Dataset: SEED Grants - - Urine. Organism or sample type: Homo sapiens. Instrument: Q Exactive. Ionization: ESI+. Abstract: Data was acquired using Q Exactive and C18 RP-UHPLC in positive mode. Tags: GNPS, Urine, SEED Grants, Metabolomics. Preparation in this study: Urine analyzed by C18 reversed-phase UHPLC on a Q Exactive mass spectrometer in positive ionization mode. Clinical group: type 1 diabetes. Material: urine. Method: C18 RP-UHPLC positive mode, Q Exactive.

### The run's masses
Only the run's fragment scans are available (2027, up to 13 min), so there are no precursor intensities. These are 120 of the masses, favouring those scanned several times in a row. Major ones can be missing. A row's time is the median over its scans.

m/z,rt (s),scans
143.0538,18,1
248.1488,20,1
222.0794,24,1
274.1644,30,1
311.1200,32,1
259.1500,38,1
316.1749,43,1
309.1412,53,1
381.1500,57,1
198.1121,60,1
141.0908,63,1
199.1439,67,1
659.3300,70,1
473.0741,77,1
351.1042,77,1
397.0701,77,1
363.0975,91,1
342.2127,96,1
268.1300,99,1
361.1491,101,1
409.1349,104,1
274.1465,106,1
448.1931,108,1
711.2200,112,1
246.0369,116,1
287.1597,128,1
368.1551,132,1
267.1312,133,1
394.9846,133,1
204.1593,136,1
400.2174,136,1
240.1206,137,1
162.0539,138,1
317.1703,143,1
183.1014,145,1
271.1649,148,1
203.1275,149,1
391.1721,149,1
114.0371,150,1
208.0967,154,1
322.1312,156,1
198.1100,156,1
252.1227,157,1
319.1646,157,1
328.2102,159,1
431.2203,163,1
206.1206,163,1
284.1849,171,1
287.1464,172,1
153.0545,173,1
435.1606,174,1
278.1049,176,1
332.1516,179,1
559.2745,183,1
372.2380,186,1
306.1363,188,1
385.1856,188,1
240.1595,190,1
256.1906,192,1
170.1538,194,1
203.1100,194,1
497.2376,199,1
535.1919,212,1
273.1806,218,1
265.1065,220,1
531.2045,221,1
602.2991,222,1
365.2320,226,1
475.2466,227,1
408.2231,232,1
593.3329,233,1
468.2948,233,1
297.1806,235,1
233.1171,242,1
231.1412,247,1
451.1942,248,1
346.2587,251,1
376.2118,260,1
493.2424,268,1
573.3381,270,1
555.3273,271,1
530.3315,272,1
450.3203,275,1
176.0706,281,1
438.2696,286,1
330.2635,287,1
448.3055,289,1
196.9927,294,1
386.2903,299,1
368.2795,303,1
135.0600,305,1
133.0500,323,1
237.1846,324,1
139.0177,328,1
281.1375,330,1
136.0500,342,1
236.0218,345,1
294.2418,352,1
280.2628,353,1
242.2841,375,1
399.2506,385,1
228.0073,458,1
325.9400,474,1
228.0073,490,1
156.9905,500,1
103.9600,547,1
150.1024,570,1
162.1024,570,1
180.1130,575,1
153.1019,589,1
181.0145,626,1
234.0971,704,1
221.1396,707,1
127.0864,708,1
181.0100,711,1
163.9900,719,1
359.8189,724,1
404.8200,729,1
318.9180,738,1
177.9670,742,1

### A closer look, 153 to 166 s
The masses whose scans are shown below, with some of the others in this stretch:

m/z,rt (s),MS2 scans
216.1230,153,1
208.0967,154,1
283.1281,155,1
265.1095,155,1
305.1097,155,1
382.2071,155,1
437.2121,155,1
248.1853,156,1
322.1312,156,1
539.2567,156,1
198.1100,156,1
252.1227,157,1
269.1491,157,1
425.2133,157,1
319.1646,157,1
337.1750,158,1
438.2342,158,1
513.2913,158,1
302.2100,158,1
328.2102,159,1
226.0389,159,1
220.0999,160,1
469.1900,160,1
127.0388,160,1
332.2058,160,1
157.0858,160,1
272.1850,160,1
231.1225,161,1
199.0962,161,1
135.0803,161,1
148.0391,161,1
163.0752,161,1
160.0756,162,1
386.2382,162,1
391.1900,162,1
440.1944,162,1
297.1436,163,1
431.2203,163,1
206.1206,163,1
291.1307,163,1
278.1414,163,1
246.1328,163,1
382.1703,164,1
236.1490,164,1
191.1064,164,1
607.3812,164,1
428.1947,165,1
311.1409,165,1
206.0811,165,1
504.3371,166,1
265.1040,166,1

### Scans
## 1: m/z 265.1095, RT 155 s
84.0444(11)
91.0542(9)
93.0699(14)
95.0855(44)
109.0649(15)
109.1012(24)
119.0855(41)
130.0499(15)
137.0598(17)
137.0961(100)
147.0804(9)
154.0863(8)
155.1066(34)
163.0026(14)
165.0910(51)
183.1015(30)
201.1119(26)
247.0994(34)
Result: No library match. No confident formula. Precursor loses H2O to 247.0994. Fragments with one fitting formula: 155.1066 C9H15O2+, 137.0961 C9H13O+, 119.0855 C9H11+, 109.1012 C8H13+, 109.0649 C7H9O+, 95.0855 C7H11+, 93.0699 C7H9+, 91.0542 C7H7+, 84.0444 C4H6NO+.

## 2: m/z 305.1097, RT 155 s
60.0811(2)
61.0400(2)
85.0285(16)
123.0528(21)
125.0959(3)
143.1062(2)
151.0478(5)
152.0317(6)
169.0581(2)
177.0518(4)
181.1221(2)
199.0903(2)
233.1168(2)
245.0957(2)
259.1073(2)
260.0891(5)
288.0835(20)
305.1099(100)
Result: Ion C13H18N2NaO5+, likely [M+Na]+ of C13H18N2O5; structure open. Confidence 0.75.
Peak assignments:
- 305.1099 C13H18N2NaO5+ precursor
- 288.0835 C13H15NNaO5+ (NH3 lost)
- 260.0891 C12H15NNaO4+ (CH3NO lost)
- 181.1221 C11H17O2+
- 177.0518 C8H10NaO3+
- 169.0581 C5H10N2NaO3+
- 152.0317 C5H7NNaO3+
- 151.0478 C5H8N2NaO2+
- 143.1062 C8H15O2+
- 125.0959 C8H13O+
- 123.0528 C4H8N2NaO+
- 85.0285 C4H5O2+
- 60.0811 C3H10N+

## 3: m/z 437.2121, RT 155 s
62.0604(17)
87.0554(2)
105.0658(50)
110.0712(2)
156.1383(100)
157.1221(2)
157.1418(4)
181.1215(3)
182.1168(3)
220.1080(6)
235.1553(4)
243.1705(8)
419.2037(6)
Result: Ion C18H33N2O10+, likely [M+H]+ of C18H32N2O10; structure open. Confidence 0.85.
Peak assignments:
- 419.2037 C18H31N2O9+ (H2O lost)
- 243.1705 C12H23N2O3+
- 156.1383 C9H18NO+
- 105.0658 C3H9N2O2+
- 62.0604 C2H8NO+

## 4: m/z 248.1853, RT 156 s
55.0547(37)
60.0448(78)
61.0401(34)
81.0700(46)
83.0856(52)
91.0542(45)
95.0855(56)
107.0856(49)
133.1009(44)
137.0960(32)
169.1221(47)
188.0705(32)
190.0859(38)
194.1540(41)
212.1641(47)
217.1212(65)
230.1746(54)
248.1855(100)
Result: Tentative composition C12H26NO4+. Confidence 0.63.
Peak assignments:
- 248.1855 C12H26NO4+ precursor
- 230.1746 C12H24NO3+ (H2O lost)
- 212.1641 C12H22NO2+ (2 H2O lost)
- 194.1540 C12H20NO+ (3 H2O lost)
- 169.1221 C10H17O2+
- 137.0960 C9H13O+
- 133.1009 C10H13+
- 107.0856 C8H11+
- 95.0855 C7H11+
- 91.0542 C7H7+
- 83.0856 C6H11+
- 81.0700 C6H9+
- 60.0448 C2H6NO+
- 55.0547 C4H7+

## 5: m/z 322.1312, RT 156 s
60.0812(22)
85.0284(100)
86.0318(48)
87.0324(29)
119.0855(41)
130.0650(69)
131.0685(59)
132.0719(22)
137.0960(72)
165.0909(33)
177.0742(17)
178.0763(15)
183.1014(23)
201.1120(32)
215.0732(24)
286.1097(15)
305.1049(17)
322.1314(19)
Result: Ion C13H24NO6S+, likely [M+H]+ of C13H23NO6S; structure open. Confidence 0.77.
Peak assignments:
- 322.1314 C13H24NO6S+ precursor
- 305.1049 C13H21O6S+ (NH3 lost)
- 286.1097 C13H20NO4S+ (2 H2O lost)
- 215.0732 C10H15O3S+
- 201.1120 C10H17O4+
- 183.1014 C10H15O3+
- 165.0909 C10H13O2+
- 137.0960 C9H13O+
- 130.0650 C9H8N+
- 119.0855 C9H11+
- 85.0284 C4H5O2+
- 60.0812 C3H10N+

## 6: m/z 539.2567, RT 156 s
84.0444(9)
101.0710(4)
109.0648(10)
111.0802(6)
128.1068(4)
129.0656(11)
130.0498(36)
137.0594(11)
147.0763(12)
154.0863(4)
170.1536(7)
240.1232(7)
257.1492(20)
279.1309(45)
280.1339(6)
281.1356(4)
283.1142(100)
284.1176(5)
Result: Ion C24H40N2NaO10+, likely [M+Na]+ of C24H40N2O10; structure open. Confidence 0.75. Likely class: Carboxylic acids and derivatives.
Peak assignments:
- 279.1309 C12H20N2NaO4+
- 257.1492 C12H21N2O4+
- 240.1232 C12H18NO4+
- 170.1536 C10H20NO+
- 154.0863 C8H12NO2+
- 147.0763 C5H11N2O3+
- 137.0594 C8H9O2+
- 130.0498 C5H8NO3+
- 129.0656 C5H9N2O2+
- 128.1068 C7H14NO+
- 111.0802 C7H11O+
- 109.0648 C7H9O+
- 84.0444 C4H6NO+

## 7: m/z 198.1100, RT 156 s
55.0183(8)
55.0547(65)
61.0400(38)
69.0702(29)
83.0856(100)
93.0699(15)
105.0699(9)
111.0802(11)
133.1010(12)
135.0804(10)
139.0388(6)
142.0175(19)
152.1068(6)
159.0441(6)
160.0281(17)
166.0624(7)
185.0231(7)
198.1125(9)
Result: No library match. No confident formula. Fragments with one fitting formula: 83.0856 C6H11+, 69.0702 C5H9+, 55.0547 C4H7+.

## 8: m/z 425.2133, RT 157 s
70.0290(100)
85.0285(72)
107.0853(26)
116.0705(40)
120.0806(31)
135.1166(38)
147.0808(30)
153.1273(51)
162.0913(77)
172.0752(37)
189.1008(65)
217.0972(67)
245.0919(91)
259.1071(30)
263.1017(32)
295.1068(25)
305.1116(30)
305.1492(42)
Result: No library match. No confident formula. Fragments with one fitting formula: 153.1273 C10H17O+, 135.1166 C10H15+, 120.0806 C8H10N+, 116.0705 C5H10NO2+, 107.0853 C8H11+, 85.0285 C4H5O2+, 70.0290 C3H4NO+. Often a marker: 120.0806 (phenylalanine immonium); isomers are possible.

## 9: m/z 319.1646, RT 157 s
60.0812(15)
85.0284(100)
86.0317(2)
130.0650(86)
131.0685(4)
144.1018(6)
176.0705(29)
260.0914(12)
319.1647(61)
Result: Likely C[N+](C)(C)CC(CC(=O)[O-])OC(=O)Cc1c[nH]c2ccccc12 (C17H22N2O4, [M+H]+). Confidence 0.72.
Ranked candidates for C17H22N2O4 [M+H]+:
- C[N+](C)(C)CC(CC(=O)[O-])OC(=O)Cc1c[nH]c2ccccc12, p=0.72
- something else, p=0.28
Peak assignments:
- 319.1647 C17H23N2O4+ precursor
- 260.0914 C14H14NO4+ (C3H9N lost)
- 176.0705 C10H10NO2+ from *OC(=O)Cc1c[nH]c2ccccc12
- 144.1018 C7H14NO2+ from *C(CC(=O)[O-])C[N+](C)(C)C
- 130.0650 C9H8N+ indolylmethyl (quinolinium)
- 85.0284 C4H5O2+ acylcarnitine marker
- 60.0812 C3H10N+ protonated trimethylamine

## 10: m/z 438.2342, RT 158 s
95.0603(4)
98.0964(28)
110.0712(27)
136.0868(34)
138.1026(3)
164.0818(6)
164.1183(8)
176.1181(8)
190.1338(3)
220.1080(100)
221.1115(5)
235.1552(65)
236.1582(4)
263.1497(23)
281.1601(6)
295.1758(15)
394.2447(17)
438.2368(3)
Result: Tentative composition C20H32N5O6+. Another ion of the same compound would help confirm this. Confidence 0.63.
Peak assignments:
- 438.2368 C20H32N5O6+ precursor
- 394.2447 C19H32N5O4+ (CO2 lost)
- 295.1758 C14H23N4O3+
- 281.1601 C13H21N4O3+
- 235.1552 C12H19N4O+
- 220.1080 C11H14N3O2+
- 176.1181 C10H14N3+
- 164.1183 C9H14N3+
- 164.0818 C8H10N3O+
- 136.0868 C7H10N3+
- 110.0712 C5H8N3+
- 98.0964 C6H12N+
- 95.0603 C5H7N2+

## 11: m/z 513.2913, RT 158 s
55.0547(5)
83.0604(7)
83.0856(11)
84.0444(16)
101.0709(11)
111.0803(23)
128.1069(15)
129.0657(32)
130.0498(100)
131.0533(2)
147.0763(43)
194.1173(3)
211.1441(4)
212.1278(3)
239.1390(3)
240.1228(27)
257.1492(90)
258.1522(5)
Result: Tentative composition C24H41N4O8+. Confidence 0.89.
Peak assignments:
- 257.1492 C12H21N2O4+
- 240.1228 C12H18NO4+
- 211.1441 C11H19N2O2+
- 147.0763 C5H11N2O3+
- 130.0498 C5H8NO3+
- 129.0657 C5H9N2O2+
- 128.1069 C7H14NO+
- 111.0803 C7H11O+
- 101.0709 C4H9N2O+
- 84.0444 C4H6NO+
- 83.0856 C6H11+
- 83.0604 C4H7N2+
- 55.0547 C4H7+

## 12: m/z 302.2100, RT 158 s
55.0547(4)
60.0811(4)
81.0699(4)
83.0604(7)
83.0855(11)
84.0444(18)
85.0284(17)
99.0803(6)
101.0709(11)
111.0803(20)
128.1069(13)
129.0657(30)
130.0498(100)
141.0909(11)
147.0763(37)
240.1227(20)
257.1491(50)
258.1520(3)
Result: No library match. No confident formula. Fragments with one fitting formula: 141.0909 C8H13O2+, 128.1069 C7H14NO+, 111.0803 C7H11O+, 101.0709 C4H9N2O+, 99.0803 C6H11O+, 85.0284 C4H5O2+, 84.0444 C4H6NO+, 83.0855 C6H11+, 83.0604 C4H7N2+. Often a marker: 85.0284 (the acylcarnitine marker), 84.0444 (glutamate or glutamine fragment); isomers are possible.

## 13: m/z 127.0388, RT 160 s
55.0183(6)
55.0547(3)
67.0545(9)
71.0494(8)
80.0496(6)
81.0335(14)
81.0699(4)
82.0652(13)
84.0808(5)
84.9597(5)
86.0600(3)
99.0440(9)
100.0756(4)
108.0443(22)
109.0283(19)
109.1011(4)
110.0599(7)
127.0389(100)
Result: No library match. No confident formula. Precursor loses H2O to 109.0283, CO to 99.0440, CH2O2 to 81.0335. Fragments with one fitting formula: 109.0283 C6H5O2+, 99.0440 C5H7O2+, 81.0335 C5H5O+, 71.0494 C4H7O+, 67.0545 C5H7+, 55.0547 C4H7+, 55.0183 C3H3O+.

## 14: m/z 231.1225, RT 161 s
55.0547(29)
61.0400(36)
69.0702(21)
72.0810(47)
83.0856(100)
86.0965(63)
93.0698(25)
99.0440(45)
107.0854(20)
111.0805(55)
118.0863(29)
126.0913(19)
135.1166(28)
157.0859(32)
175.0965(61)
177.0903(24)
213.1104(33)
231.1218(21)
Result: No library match. No confident formula. Precursor loses 3 H2O to 177.0903, C6H10O5 to 69.0702. Fragments with one fitting formula: 157.0859 C8H13O3+, 126.0913 C7H12NO+, 111.0805 C7H11O+, 107.0854 C8H11+, 99.0440 C5H7O2+, 93.0698 C7H9+, 86.0965 C5H12N+, 83.0856 C6H11+, 72.0810 C4H10N+, 69.0702 C5H9+, 55.0547 C4H7+. Often a marker: 86.0965 (leucine or isoleucine immonium); isomers are possible.

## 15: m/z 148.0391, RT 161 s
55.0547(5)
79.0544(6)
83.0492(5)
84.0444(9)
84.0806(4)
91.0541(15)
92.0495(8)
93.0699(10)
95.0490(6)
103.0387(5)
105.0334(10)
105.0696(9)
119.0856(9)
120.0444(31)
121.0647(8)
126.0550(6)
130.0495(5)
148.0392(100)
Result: Ion C8H6NO2+, likely [M+H]+ of C8H5NO2; structure open.

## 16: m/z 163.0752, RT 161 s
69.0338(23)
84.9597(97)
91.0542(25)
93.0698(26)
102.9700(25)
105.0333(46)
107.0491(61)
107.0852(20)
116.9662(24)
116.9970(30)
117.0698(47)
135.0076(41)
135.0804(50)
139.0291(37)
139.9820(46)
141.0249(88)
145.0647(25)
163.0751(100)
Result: Ion formula C10H11O2+; adduct and structure open.

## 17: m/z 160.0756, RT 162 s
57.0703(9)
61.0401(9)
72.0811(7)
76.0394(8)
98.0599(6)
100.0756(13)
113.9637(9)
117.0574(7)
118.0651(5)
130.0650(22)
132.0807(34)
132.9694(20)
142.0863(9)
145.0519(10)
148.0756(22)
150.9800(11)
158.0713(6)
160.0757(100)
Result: Ion formula C10H10NO+; adduct and structure open. May be an in-source fragment.

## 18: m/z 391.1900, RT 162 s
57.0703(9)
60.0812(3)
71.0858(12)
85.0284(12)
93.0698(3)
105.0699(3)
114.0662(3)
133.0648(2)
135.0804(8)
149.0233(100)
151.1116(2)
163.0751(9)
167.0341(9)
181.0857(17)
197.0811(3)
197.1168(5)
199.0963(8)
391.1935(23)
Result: Tentative composition C25H27O4+. Confidence 0.86.
Peak assignments:
- 391.1935 C25H27O4+ precursor
- 199.0963 C10H15O4+
- 197.1168 C11H17O3+
- 181.0857 C10H13O3+
- 167.0341 C8H7O4+
- 163.0751 C10H11O2+
- 149.0233 C8H5O3+
- 135.0804 C9H11O+
- 85.0284 C4H5O2+
- 71.0858 C5H11+
- 57.0703 C4H9+

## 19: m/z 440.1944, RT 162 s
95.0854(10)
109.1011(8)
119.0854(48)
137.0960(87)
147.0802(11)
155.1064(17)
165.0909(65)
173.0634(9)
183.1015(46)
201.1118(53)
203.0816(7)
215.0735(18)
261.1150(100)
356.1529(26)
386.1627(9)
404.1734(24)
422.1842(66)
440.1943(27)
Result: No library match. Formula candidates: C18H34NO9S+ 0.58. If C18H34NO9S+: fragments: 422.1842 C18H32NO8S+, 404.1734 C18H30NO7S+, 386.1627 C18H28NO6S+, 356.1529 C17H26NO5S+, 261.1150 C12H21O4S+, 215.0735 C10H15O3S+, 201.1118 C10H17O4+, 183.1015 C10H15O3+, 173.0634 C8H13O2S+, 165.0909 C10H13O2+, 155.1064 C9H15O2+, 147.0802 C10H11O+, 137.0960 C9H13O+, 119.0854 C9H11+, 109.1011 C8H13+, 95.0854 C7H11+. Precursor loses H2O to 422.1842, 2 H2O to 404.1734.

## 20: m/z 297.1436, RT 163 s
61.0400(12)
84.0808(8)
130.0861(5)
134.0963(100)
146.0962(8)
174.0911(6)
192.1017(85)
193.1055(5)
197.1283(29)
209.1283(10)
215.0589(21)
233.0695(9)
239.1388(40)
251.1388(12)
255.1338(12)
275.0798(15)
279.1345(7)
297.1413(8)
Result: Ion C14H21N2O5+, likely [M+H]+ of C14H20N2O5; structure open. Confidence 0.97.
Ranked candidates for C14H20N2O5 [M+H]+:
- CC(=O)NC(CCCCn1cccc1C(=O)CO)C(=O)O (in silico), p=0.11
- CC(=O)NC(CCCCn1c(C=O)ccc1CO)C(=O)O (in silico), p=0.03
- something else, p=0.86
Peak assignments:
- 297.1413 C14H21N2O5+ precursor
- 279.1345 C14H19N2O4+ (H2O lost)
- 255.1338 C12H19N2O4+ (C2H2O lost)
- 251.1388 C13H19N2O3+ (CH2O2 lost)
- 239.1388 C12H19N2O3+ (C2H2O2 lost)
- 209.1283 C11H17N2O2+ (C3H4O3 lost)
- 197.1283 C10H17N2O2+
- 192.1017 C11H14NO2+
- 174.0911 C11H12NO+
- 146.0962 C10H12N+
- 134.0963 C9H12N+
- 130.0861 C6H12NO2+
- 84.0808 C5H10N+

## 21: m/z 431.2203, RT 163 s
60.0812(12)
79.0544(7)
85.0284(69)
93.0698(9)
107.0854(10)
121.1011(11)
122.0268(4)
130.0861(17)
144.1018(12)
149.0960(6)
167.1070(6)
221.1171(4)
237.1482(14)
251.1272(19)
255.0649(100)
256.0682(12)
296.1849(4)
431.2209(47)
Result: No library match. Formula candidates: C20H35N2O6S+ 0.56. If right, neutral C20H34N2O6S, [M+H]+. If C20H35N2O6S+: assigned ions: 255.0649 C7H15N2O6S+, 251.1272 C14H19O4+, 237.1482 C14H21O3+, 221.1171 C13H17O3+, 167.1070 C10H15O2+, 149.0960 C10H13O+, 144.1018 C7H14NO2+, 130.0861 C6H12NO2+, 121.1011 C9H13+, 107.0854 C8H11+, 93.0698 C7H9+, 85.0284 C4H5O2+, 79.0544 C6H7+, 60.0812 C3H10N+.

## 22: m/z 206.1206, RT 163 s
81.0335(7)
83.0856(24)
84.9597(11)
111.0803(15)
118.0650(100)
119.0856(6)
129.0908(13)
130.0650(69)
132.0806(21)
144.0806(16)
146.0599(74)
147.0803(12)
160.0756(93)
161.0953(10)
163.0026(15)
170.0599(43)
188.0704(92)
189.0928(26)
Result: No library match. No confident formula. Fragments with one fitting formula: 83.0856 C6H11+.

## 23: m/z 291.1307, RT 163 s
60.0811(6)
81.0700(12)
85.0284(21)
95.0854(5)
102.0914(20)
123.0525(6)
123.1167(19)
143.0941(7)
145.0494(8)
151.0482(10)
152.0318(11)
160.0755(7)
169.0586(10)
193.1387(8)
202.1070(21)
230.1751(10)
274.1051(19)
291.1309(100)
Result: Ion C13H20N2NaO4+, likely [M+Na]+ of C13H20N2O4; structure open. Confidence 0.86. Likely class: Carboxylic acids and derivatives.
Peak assignments:
- 291.1309 C13H20N2NaO4+ precursor
- 274.1051 C13H17NNaO4+ (NH3 lost)
- 202.1070 C9H16NO4+ (C4H4NNa lost)
- 169.0586 C5H10N2NaO3+
- 160.0755 C10H10NO+
- 152.0318 C5H7NNaO3+
- 151.0482 C5H8N2NaO2+
- 145.0494 C6H9O4+
- 123.1167 C9H15+
- 123.0525 C4H8N2NaO+
- 102.0914 C5H12NO+
- 95.0854 C7H11+
- 85.0284 C4H5O2+
- 81.0700 C6H9+
- 60.0811 C3H10N+

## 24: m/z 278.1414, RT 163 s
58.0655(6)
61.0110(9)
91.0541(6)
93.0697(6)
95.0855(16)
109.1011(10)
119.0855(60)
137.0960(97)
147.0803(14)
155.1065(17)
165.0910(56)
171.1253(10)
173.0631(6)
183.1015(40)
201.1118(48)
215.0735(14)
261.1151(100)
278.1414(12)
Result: Ion formula C12H24NO4S+; adduct and structure open. Confidence 0.99.
Peak assignments:
- 278.1414 C12H24NO4S+ precursor
- 261.1151 C12H21O4S+ (NH3 lost)
- 215.0735 C10H15O3S+
- 201.1118 C10H17O4+ (C2H7NS lost)
- 183.1015 C10H15O3+
- 173.0631 C8H13O2S+
- 165.0910 C10H13O2+
- 155.1065 C9H15O2+
- 147.0803 C10H11O+
- 137.0960 C9H13O+
- 119.0855 C9H11+
- 109.1011 C8H13+
- 95.0855 C7H11+
- 93.0697 C7H9+
- 91.0541 C7H7+
- 61.0110 C2H5S+

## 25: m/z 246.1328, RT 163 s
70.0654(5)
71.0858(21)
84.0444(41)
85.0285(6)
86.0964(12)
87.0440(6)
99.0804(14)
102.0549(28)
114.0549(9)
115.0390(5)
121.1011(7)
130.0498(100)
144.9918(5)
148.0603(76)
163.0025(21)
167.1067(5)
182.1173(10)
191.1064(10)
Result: [M+H]+ of Glu-C6:0 (C11H19NO5); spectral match. C(CCC)CC(=O)NC(CCC(=O)O)C(=O)O.
Peak assignments:
- 182.1173 C10H16NO2+ (CH2O2 + H2O lost)
- 167.1067 C10H15O2+ (CH5NO3 lost)
- 148.0603 C5H10NO4+ from *NC(CCC(=O)O)C(=O)O
- 130.0498 C5H8NO3+
- 121.1011 C9H13+
- 115.0390 C5H7O3+
- 114.0549 C5H8NO2+
- 102.0549 C4H8NO2+
- 99.0804 C6H11O+ from *C(=O)CCCCC
- 87.0440 C4H7O2+
- 86.0964 C5H12N+
- 84.0444 C4H6NO+
- 71.0858 C5H11+ from *CCCCC

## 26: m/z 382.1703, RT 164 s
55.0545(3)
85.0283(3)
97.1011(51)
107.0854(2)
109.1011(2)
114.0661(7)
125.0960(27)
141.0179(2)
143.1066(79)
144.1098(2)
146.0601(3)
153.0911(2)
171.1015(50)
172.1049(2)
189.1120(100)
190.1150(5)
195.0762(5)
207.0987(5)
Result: Ion C15H28NO10+, likely [M+NH4]+ of C15H24O10; structure open. Confidence 0.97.
Peak assignments:
- 189.1120 C9H17O4+
- 171.1015 C9H15O3+
- 143.1066 C8H15O2+
- 125.0960 C8H13O+
- 97.1011 C7H13+

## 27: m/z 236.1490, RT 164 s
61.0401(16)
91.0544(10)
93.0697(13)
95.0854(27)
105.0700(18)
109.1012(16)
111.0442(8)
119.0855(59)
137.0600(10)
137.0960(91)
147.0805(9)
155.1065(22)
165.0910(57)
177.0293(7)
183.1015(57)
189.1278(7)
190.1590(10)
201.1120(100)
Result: Ion C10H22NO5+, likely [M+NH4]+ of C10H18O5; structure open. Confidence 0.98. Likely class: Hydroxy acids and derivatives.
Ranked candidates for C10H18O5 [M+NH4]+:
- Hydroxysebacic acid, O=C(O)CCCCCCC(O)CC(=O)O, p=0.20
- 4-hydroxydecanedioic acid, O=C(O)CCCCCC(O)CCC(=O)O, p=0.04
- something else, p=0.76
Peak assignments:
- 201.1120 C10H17O4+ (H2O + NH3 lost)
- 183.1015 C10H15O3+ (2 H2O + NH3 lost)
- 165.0910 C10H13O2+
- 155.1065 C9H15O2+
- 147.0805 C10H11O+
- 137.0960 C9H13O+
- 137.0600 C8H9O2+
- 119.0855 C9H11+
- 111.0442 C6H7O2+
- 109.1012 C8H13+
- 105.0700 C8H9+
- 95.0854 C7H11+
- 93.0697 C7H9+
- 91.0544 C7H7+

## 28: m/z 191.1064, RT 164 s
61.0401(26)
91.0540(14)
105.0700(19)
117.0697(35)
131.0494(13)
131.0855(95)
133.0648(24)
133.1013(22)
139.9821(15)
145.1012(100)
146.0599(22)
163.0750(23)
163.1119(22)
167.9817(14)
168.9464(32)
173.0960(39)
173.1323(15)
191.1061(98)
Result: Ion formula C12H15O2+; adduct and structure open. Confidence 1.00.
Peak assignments:
- 191.1061 C12H15O2+ precursor
- 173.0960 C12H13O+ (H2O lost)
- 163.1119 C11H15O+ (CO lost)
- 163.0750 C10H11O2+ (C2H4 lost)
- 145.1012 C11H13+ (CH2O2 lost)
- 133.1013 C10H13+ (C2H2O2 lost)
- 133.0648 C9H9O+ (C3H6O lost)
- 131.0855 C10H11+ (C2H4O2 lost)
- 131.0494 C9H7O+ (C3H8O lost)
- 117.0697 C9H9+ (C3H6O2 lost)
- 105.0700 C8H9+ (C4H6O2 lost)
- 91.0540 C7H7+

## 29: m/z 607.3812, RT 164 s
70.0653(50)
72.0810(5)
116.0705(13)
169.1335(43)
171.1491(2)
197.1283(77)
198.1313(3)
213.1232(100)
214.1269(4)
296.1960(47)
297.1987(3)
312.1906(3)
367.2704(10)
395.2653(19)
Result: [M+H]+ of C30H50N6O7; a weak lead is CC(C)C(NC(=O)C1CCCN1)C(=O)NC(C(=O)NC(C(=O)N1CCCC1C(=O)N1CCCC1C(=O)O)C(C)C)C(C)C or something close to it. Confidence 0.62.
Peak assignments:
- 395.2653 C20H35N4O4+
- 296.1960 C15H26N3O3+
- 213.1232 C10H17N2O3+
- 197.1283 C10H17N2O2+
- 169.1335 C9H17N2O+
- 116.0705 C5H10NO2+
- 72.0810 C4H10N+
- 70.0653 C4H8N+

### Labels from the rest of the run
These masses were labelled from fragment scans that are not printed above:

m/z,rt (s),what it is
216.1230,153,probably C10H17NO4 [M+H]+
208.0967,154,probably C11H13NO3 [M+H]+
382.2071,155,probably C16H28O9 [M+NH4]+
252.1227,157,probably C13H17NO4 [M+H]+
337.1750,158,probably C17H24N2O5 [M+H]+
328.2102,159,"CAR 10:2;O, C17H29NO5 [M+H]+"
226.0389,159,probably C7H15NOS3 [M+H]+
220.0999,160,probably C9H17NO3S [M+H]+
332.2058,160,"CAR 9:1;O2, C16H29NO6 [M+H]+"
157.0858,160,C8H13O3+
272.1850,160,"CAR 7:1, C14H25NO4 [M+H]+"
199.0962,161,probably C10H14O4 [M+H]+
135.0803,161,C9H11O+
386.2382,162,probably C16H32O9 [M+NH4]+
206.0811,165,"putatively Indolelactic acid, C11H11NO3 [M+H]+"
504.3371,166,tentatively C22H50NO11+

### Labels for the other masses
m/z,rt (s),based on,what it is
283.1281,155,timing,probably [M+H]+ of the molecule that gives 305.1097 (C13H18N2O5)
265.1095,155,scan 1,unknown
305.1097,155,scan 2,probably C13H18N2O5 [M+Na]+
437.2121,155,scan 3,probably C18H32N2O10 [M+H]+
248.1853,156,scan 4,tentatively C12H26NO4+
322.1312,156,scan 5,probably C13H23NO6S [M+H]+
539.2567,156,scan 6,probably C24H40N2O10 [M+Na]+
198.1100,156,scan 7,unknown
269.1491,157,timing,probably [M+NH4]+ of the molecule that gives 252.1227 (C13H17NO4)
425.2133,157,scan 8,unknown
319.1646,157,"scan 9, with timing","likely C[N+](C)(C)CC(CC(=O)[O-])OC(=O)Cc1c[nH]c2ccccc12, C17H22N2O4 [M+H]+, though it may just be [M+H-H2O]+ of the molecule that gives 337.1750 (C17H24N2O5)"
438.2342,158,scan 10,tentatively C20H32N5O6+
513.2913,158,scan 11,tentatively C24H41N4O8+
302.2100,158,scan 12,unknown
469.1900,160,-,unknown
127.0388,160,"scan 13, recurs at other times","unknown (perhaps background, or a peak's tail)"
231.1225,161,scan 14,unknown
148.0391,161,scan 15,probably C8H5NO2 [M+H]+
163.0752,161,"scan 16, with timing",probably [M+H-2H2O]+ of the molecule that gives 199.0962 (C10H14O4)
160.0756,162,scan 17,probably C10H10NO+
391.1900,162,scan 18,tentatively C25H27O4+
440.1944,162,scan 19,unknown
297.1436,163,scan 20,probably C14H20N2O5 [M+H]+
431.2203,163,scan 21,unknown
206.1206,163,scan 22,unknown
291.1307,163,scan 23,probably C13H20N2O4 [M+Na]+
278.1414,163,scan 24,C12H24NO4S+
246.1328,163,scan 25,"putatively Glu-C6:0, C11H19NO5 [M+H]+"
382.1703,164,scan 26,probably C15H24O10 [M+NH4]+
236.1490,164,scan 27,probably C10H18O5 [M+NH4]+
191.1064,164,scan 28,C12H15O2+
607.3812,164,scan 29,"tentatively CC(C)C(NC(=O)C1CCCN1)C(=O)NC(C(=O)NC(C(=O)N1CCCC1C(=O)N1CCCC1C(=O)O)C(C)C)C(C)C or an isomer, C30H50N6O7 [M+H]+"
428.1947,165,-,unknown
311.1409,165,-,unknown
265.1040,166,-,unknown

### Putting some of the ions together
- At 155 s, 2 masses probably come from one molecule, C13H18N2O5: 305.1097 [M+Na]+ and 283.1281 [M+H]+.
- At 157 s, 2 masses probably come from one molecule, C13H17NO4: 252.1227 [M+H]+ and 269.1491 [M+NH4]+.
- At 161 s, 2 masses probably come from one molecule, C10H14O4: 199.0962 [M+H]+ and 163.0752 [M+H-2H2O]+.